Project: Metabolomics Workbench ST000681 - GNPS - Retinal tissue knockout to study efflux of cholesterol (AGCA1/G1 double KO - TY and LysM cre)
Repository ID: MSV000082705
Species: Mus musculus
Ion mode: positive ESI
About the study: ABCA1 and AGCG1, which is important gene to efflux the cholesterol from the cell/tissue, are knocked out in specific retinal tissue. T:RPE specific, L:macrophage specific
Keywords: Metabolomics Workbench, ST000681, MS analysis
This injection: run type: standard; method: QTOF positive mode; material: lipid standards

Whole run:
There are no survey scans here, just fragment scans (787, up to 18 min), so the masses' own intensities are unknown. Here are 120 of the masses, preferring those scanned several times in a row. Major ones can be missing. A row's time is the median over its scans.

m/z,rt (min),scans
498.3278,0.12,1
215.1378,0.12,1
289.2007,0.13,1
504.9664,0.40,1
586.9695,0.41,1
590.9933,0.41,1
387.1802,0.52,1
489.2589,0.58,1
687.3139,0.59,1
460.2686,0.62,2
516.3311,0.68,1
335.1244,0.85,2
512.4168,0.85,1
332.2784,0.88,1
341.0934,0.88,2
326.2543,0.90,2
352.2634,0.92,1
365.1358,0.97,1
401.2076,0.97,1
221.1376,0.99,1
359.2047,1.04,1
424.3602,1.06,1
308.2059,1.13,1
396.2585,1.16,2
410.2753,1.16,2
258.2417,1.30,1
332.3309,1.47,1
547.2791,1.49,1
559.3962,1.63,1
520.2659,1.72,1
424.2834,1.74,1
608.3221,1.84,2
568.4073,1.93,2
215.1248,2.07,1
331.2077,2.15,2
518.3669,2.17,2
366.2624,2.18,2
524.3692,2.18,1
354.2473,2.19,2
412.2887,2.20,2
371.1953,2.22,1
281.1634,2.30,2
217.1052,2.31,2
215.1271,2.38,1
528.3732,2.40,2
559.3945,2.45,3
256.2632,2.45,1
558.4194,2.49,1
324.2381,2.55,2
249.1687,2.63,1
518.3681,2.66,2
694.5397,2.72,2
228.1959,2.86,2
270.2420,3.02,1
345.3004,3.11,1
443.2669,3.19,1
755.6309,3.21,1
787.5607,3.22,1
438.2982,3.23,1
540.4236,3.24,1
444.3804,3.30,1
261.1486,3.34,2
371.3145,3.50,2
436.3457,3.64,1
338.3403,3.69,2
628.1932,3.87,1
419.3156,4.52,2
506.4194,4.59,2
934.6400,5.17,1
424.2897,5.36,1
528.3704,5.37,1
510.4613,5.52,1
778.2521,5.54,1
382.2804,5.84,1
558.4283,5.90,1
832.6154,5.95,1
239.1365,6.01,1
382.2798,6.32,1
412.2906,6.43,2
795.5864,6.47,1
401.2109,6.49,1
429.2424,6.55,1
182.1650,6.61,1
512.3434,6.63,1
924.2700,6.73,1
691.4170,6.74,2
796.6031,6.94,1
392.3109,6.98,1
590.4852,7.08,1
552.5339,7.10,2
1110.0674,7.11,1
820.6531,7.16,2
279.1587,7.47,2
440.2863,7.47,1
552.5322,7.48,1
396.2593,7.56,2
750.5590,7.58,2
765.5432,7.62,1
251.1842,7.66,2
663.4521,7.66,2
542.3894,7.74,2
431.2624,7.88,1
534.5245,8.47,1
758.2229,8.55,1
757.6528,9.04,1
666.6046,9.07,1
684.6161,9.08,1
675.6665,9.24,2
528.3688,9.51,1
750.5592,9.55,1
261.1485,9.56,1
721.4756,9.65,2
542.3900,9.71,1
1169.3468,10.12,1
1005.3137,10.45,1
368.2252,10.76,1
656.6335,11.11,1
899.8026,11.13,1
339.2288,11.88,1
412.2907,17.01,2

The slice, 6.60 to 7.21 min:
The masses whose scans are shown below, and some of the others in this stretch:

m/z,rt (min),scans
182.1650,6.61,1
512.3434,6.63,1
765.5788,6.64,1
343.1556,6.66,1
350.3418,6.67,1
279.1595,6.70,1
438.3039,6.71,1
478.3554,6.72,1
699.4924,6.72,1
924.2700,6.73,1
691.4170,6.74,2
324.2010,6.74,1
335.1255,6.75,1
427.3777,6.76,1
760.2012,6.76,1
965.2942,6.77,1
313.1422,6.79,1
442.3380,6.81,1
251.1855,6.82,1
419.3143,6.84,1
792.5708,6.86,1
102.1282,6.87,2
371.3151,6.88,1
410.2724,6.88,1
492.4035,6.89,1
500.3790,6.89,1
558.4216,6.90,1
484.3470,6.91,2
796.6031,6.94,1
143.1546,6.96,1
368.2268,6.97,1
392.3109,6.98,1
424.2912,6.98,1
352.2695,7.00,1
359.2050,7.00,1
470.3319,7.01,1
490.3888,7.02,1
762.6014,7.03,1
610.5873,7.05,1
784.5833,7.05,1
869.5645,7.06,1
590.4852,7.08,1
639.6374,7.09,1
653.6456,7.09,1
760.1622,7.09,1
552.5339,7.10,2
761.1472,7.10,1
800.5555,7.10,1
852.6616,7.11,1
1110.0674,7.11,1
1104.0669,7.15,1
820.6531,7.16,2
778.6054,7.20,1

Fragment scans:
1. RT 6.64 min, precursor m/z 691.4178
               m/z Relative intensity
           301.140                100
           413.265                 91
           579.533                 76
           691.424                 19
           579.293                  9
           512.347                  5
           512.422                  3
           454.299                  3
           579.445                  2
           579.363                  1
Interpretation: Ion formula probably C40H60NaO8+.
Annotated peaks: 691.424 = precursor; 579.293 = C32H44NaO8+; 301.140 = C16H22NaO4+

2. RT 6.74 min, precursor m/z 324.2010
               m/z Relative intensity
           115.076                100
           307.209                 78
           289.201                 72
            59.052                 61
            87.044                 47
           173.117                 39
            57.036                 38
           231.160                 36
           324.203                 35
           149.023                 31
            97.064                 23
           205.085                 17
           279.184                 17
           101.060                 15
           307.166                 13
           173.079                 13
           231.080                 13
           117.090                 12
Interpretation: Ion formula probably C14H30NO7+. This spectrum alone may not be enough to confirm it.

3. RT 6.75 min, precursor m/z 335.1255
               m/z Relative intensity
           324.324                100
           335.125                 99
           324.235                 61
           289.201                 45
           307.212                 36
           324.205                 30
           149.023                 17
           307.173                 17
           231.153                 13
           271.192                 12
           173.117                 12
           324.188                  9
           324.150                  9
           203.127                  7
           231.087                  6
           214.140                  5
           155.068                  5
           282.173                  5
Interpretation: The ion is C19H20NaO4+. Another ion of the same compound would help confirm this. Some main peaks are unassigned, so the spectrum may be mixed.

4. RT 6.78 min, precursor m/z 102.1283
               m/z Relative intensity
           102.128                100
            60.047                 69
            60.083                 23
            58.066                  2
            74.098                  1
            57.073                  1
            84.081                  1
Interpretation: Ion formula probably C6H16N+.

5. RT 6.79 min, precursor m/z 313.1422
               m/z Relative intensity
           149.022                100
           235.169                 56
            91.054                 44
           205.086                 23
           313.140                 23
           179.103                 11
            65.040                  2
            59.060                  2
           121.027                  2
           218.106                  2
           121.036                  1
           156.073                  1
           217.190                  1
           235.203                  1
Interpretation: Likely Benzyl butyl phthalate, CCCCOC(=O)c1ccccc1C(=O)OCc1ccccc1 or a close isomer (C19H20O4, [M+H]+).
Possible structures for C19H20O4 [M+H]+ (probability): Benzyl butyl phthalate, CCCCOC(=O)c1ccccc1C(=O)OCc1ccccc1, p=0.43; none of these, p=0.57
Annotated peaks: 313.140 = precursor; 205.086 = C12H13O3+; 149.022 = C8H5O3+; 91.054 = C7H7+

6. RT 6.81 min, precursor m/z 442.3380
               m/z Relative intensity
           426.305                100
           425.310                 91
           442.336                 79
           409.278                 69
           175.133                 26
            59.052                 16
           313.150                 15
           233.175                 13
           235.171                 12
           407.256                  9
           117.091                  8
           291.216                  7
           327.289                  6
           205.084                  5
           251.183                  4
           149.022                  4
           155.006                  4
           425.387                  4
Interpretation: Precursor loses NH3 to 425.310. No formula scored well. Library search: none.

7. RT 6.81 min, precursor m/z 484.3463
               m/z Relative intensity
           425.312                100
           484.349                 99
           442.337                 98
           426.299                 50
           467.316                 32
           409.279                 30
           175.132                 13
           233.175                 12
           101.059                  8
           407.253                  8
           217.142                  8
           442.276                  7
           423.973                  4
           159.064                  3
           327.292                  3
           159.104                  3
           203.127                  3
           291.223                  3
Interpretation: Ion formula probably C27H50NO4S+.
Annotated peaks: 484.349 = precursor; 467.316 = C27H47O4S+ loss of NH3; 442.337 = C25H48NO3S+ loss of C2H2O; 409.279 = C24H41O3S+ loss of C3H9NO; 233.175 = C12H25O4+; 217.142 = C11H21O4+; 175.132 = C9H19O3+; 101.059 = C5H9O2+

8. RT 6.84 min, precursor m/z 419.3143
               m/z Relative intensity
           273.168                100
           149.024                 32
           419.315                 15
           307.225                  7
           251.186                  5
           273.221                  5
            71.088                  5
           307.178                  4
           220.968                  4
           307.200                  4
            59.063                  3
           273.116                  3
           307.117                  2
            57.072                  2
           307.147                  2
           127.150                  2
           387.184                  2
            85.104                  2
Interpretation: The ion is C26H43O4+. This scan alone may not settle the call. Some main peaks are unassigned, so the spectrum may be mixed.

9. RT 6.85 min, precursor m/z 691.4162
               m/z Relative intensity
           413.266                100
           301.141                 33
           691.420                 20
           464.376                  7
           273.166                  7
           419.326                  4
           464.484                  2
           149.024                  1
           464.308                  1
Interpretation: Ion formula probably C40H60NaO8+. This scan alone may not settle the call.
Annotated peaks: 691.420 = precursor; 419.326 = C28H44NaO+; 273.166 = C12H26NaO5+

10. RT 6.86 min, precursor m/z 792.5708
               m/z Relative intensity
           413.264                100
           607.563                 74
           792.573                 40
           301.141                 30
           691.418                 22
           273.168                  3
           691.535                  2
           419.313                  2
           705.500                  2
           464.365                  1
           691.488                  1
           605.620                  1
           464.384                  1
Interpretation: phosphatidylserine; PS 36:0; C42H82NO10P; [M+H]+.
Annotated peaks: 792.573 = precursor; 301.141 = C11H26O7P+

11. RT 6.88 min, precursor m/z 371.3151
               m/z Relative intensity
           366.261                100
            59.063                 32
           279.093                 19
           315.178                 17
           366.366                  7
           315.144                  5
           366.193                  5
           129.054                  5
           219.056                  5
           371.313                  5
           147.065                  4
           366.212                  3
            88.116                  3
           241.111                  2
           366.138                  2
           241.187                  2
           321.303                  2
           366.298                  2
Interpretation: Ion formula probably C22H43O4+. Some main peaks are unassigned, so the spectrum may be mixed.

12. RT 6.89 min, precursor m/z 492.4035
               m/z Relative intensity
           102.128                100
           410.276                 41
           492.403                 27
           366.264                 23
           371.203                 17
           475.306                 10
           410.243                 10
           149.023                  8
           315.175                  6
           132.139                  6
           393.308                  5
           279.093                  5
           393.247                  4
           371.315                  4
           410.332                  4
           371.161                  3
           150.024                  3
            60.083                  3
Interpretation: Small ions: 132.139 C7H18NO+, 102.128 C6H16N+. No formula scored well. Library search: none.

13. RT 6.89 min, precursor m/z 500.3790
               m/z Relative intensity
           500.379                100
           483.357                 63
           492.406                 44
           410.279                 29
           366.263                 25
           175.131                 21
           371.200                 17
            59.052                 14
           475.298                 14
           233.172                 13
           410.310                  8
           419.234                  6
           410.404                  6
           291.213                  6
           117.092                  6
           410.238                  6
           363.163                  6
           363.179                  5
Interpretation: Ion formula probably C24H54NO9+. This spectrum alone may not be enough to confirm it.

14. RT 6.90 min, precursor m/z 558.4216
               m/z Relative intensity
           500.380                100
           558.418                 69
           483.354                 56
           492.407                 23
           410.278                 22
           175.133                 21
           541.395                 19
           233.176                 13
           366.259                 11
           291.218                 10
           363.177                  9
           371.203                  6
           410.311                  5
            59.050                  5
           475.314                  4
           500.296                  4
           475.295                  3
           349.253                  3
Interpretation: Precursor loses NH3 to 541.395. No formula scored well. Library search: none.

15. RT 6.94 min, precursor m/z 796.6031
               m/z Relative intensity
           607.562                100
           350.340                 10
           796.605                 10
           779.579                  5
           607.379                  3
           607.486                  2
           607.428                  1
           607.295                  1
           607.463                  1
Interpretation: [M+NH4]+ of PG 36:0, C42H83O10P (rule-based lipid annotation).
Annotated peaks: 796.605 = precursor; 779.579 = C42H84O10P+ loss of NH3; 350.340 = C23H44NO+

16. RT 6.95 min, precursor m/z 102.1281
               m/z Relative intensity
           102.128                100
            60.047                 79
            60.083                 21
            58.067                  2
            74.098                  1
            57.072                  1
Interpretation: Ion formula probably C6H16N+.

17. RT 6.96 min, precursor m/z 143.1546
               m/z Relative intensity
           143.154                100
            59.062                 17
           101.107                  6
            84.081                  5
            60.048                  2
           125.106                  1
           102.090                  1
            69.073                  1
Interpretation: Likely formula C8H18N2 ([M+H]+, ion C8H19N2+).

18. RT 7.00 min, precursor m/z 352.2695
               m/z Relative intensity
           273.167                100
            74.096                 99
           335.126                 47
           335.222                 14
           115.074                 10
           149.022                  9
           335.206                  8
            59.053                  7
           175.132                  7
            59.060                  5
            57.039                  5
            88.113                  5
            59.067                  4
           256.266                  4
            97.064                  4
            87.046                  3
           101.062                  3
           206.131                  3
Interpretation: Ion formula probably C17H38NO6+. This spectrum alone may not be enough to confirm it.

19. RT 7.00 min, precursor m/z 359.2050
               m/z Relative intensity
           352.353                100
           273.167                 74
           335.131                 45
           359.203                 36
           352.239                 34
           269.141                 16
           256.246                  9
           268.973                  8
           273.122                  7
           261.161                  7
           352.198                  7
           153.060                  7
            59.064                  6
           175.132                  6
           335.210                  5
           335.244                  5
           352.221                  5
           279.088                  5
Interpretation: Ion formula probably C16H32NaO7+. Another ion of the same compound would help confirm this. Some main peaks are unassigned, so the spectrum may be mixed.

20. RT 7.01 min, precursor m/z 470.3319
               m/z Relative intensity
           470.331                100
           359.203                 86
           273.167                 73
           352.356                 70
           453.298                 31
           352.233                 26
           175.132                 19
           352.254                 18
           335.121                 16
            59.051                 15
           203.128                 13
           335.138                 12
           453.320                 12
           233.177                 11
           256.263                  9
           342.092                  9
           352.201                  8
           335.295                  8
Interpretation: No formula scored well. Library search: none.

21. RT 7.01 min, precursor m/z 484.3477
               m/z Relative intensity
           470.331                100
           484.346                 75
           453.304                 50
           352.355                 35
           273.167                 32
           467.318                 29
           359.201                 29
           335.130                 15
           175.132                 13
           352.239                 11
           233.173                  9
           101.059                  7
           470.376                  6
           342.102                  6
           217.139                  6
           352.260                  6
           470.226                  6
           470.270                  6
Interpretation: Precursor loses NH3 to 467.318, CH5N to 453.304. No formula scored well. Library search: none.

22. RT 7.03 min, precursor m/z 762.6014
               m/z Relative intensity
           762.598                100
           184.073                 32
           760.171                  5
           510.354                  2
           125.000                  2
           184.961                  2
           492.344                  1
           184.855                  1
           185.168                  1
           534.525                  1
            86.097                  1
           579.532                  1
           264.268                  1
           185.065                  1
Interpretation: phosphatidylcholine; PC 34:0; C42H84NO8P; [M+H]+.
Annotated peaks: 762.598 = precursor; 510.354 = C25H53NO7P+; 492.344 = C25H51NO6P+; 184.073 = C5H15NO4P+; 125.000 = C2H6O4P+

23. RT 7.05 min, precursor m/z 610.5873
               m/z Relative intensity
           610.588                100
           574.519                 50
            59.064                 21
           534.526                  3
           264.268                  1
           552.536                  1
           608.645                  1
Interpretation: Likely inorganic or metal-containing ion.

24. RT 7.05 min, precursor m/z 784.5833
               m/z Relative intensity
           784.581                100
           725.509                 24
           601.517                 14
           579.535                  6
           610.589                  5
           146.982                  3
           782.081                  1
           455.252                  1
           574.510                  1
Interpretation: Comes out with scan 22, and together they fit one molecule, C42H84NO8P, as [M+H]+ there and [M+Na]+ here. A weak lead: PC 34:0, C42H84NO8P, [M+Na]+.
Annotated peaks: 784.581 = precursor; 725.509 = C39H75NaO8P+ loss of C3H9N; 610.589 = C40H77NNaO+; 146.982 = C2H5NaO4P+

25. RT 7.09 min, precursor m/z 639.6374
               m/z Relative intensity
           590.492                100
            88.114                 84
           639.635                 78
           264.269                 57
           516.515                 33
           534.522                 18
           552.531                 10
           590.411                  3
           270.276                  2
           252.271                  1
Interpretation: Likely inorganic or metal-containing ion. This scan alone may not settle the call.

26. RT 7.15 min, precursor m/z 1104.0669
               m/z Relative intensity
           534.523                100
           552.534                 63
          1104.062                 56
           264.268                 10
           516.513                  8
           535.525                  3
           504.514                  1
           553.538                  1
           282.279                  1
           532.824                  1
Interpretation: Ion formula probably C70H139N2O6+. Some main peaks are unassigned, so the spectrum may be mixed.

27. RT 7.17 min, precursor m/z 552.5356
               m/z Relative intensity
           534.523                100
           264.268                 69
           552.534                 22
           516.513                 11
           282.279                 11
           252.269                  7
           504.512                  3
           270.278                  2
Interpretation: Lipid: Cer 18:1;O2/17:0 (C35H69NO3, [M+H]+).
Annotated peaks: 552.534 = precursor; 534.523 = C35H68NO2+ loss of H2O; 516.513 = C35H66NO+ loss of 2 H2O; 282.279 = C18H36NO+; 264.268 = C18H34N+; 252.269 = C17H34N+

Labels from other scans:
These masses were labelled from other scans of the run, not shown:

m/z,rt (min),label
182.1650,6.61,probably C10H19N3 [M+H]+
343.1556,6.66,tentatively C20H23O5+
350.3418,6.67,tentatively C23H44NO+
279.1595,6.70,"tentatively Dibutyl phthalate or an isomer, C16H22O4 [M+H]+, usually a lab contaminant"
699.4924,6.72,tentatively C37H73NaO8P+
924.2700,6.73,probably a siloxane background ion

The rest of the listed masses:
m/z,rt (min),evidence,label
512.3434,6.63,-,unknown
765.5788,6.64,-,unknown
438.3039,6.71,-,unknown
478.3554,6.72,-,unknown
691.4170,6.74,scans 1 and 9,tentatively C40H60NaO8+
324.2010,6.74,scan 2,tentatively C14H30NO7+
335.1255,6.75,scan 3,probably C19H20NaO4+ (the spectrum may be mixed)
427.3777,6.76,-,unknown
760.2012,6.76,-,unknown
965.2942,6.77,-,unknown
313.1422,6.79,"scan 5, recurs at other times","likely Benzyl butyl phthalate or an isomer, C19H20O4 [M+H]+, usually a lab contaminant (perhaps background, or a peak's tail)"
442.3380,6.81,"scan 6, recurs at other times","unknown (perhaps background, or a peak's tail)"
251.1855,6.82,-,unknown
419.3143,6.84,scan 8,probably C26H43O4+ (the spectrum may be mixed)
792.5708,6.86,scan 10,"PS 36:0, C42H82NO10P [M+H]+"
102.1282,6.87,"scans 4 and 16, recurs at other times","tentatively C6H16N+ (perhaps background, or a peak's tail)"
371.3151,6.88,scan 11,tentatively C22H43O4+ (the spectrum may be mixed)
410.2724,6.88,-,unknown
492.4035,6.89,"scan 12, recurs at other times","unknown (perhaps background, or a peak's tail)"
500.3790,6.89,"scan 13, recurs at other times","tentatively C24H54NO9+ (perhaps background, or a peak's tail)"
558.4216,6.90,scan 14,unknown
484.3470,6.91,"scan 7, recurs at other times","tentatively C27H50NO4S+ (perhaps background, or a peak's tail)"
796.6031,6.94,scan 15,"PG 36:0 or its isomer BMP, C42H83O10P [M+NH4]+"
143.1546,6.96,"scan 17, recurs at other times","probably C8H18N2 [M+H]+ (perhaps background, or a peak's tail)"
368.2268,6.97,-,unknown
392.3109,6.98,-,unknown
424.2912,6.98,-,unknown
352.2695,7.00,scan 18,tentatively C17H38NO6+
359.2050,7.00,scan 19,tentatively C16H32NaO7+ (the spectrum may be mixed)
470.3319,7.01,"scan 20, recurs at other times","unknown (perhaps background, or a peak's tail)"
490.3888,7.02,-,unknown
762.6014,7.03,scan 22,"PC 34:0, C42H84NO8P [M+H]+"
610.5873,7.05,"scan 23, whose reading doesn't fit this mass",unknown
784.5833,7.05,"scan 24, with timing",probably [M+Na]+ of the molecule that gives 762.6014 (PC 34:0)
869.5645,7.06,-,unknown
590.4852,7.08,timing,probably [M+K]+ of the molecule that gives 552.5339 (Cer 18:1;O2/17:0)
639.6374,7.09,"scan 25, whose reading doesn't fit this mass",unknown
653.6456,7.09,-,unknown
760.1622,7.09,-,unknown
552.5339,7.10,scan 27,"Cer 18:1;O2/17:0, C35H69NO3 [M+H]+"
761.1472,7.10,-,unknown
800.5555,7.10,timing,probably [M+K]+ of the molecule that gives 762.6014 (PC 34:0)
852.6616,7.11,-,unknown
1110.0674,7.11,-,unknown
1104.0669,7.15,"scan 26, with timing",probably [2M+H]+ of the molecule that gives 552.5339 (Cer 18:1;O2/17:0)
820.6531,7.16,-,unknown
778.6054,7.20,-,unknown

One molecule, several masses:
- At 7.03 min, 3 masses probably come from one molecule, PC 34:0 (C42H84NO8P): 762.6014 [M+H]+, 784.5833 [M+Na]+ and 800.5555 [M+K]+.
- At 7.10 min, 3 masses probably come from one molecule, Cer 18:1;O2/17:0 (C35H69NO3): 552.5339 [M+H]+, 590.4852 [M+K]+ and 1104.0669 [2M+H]+.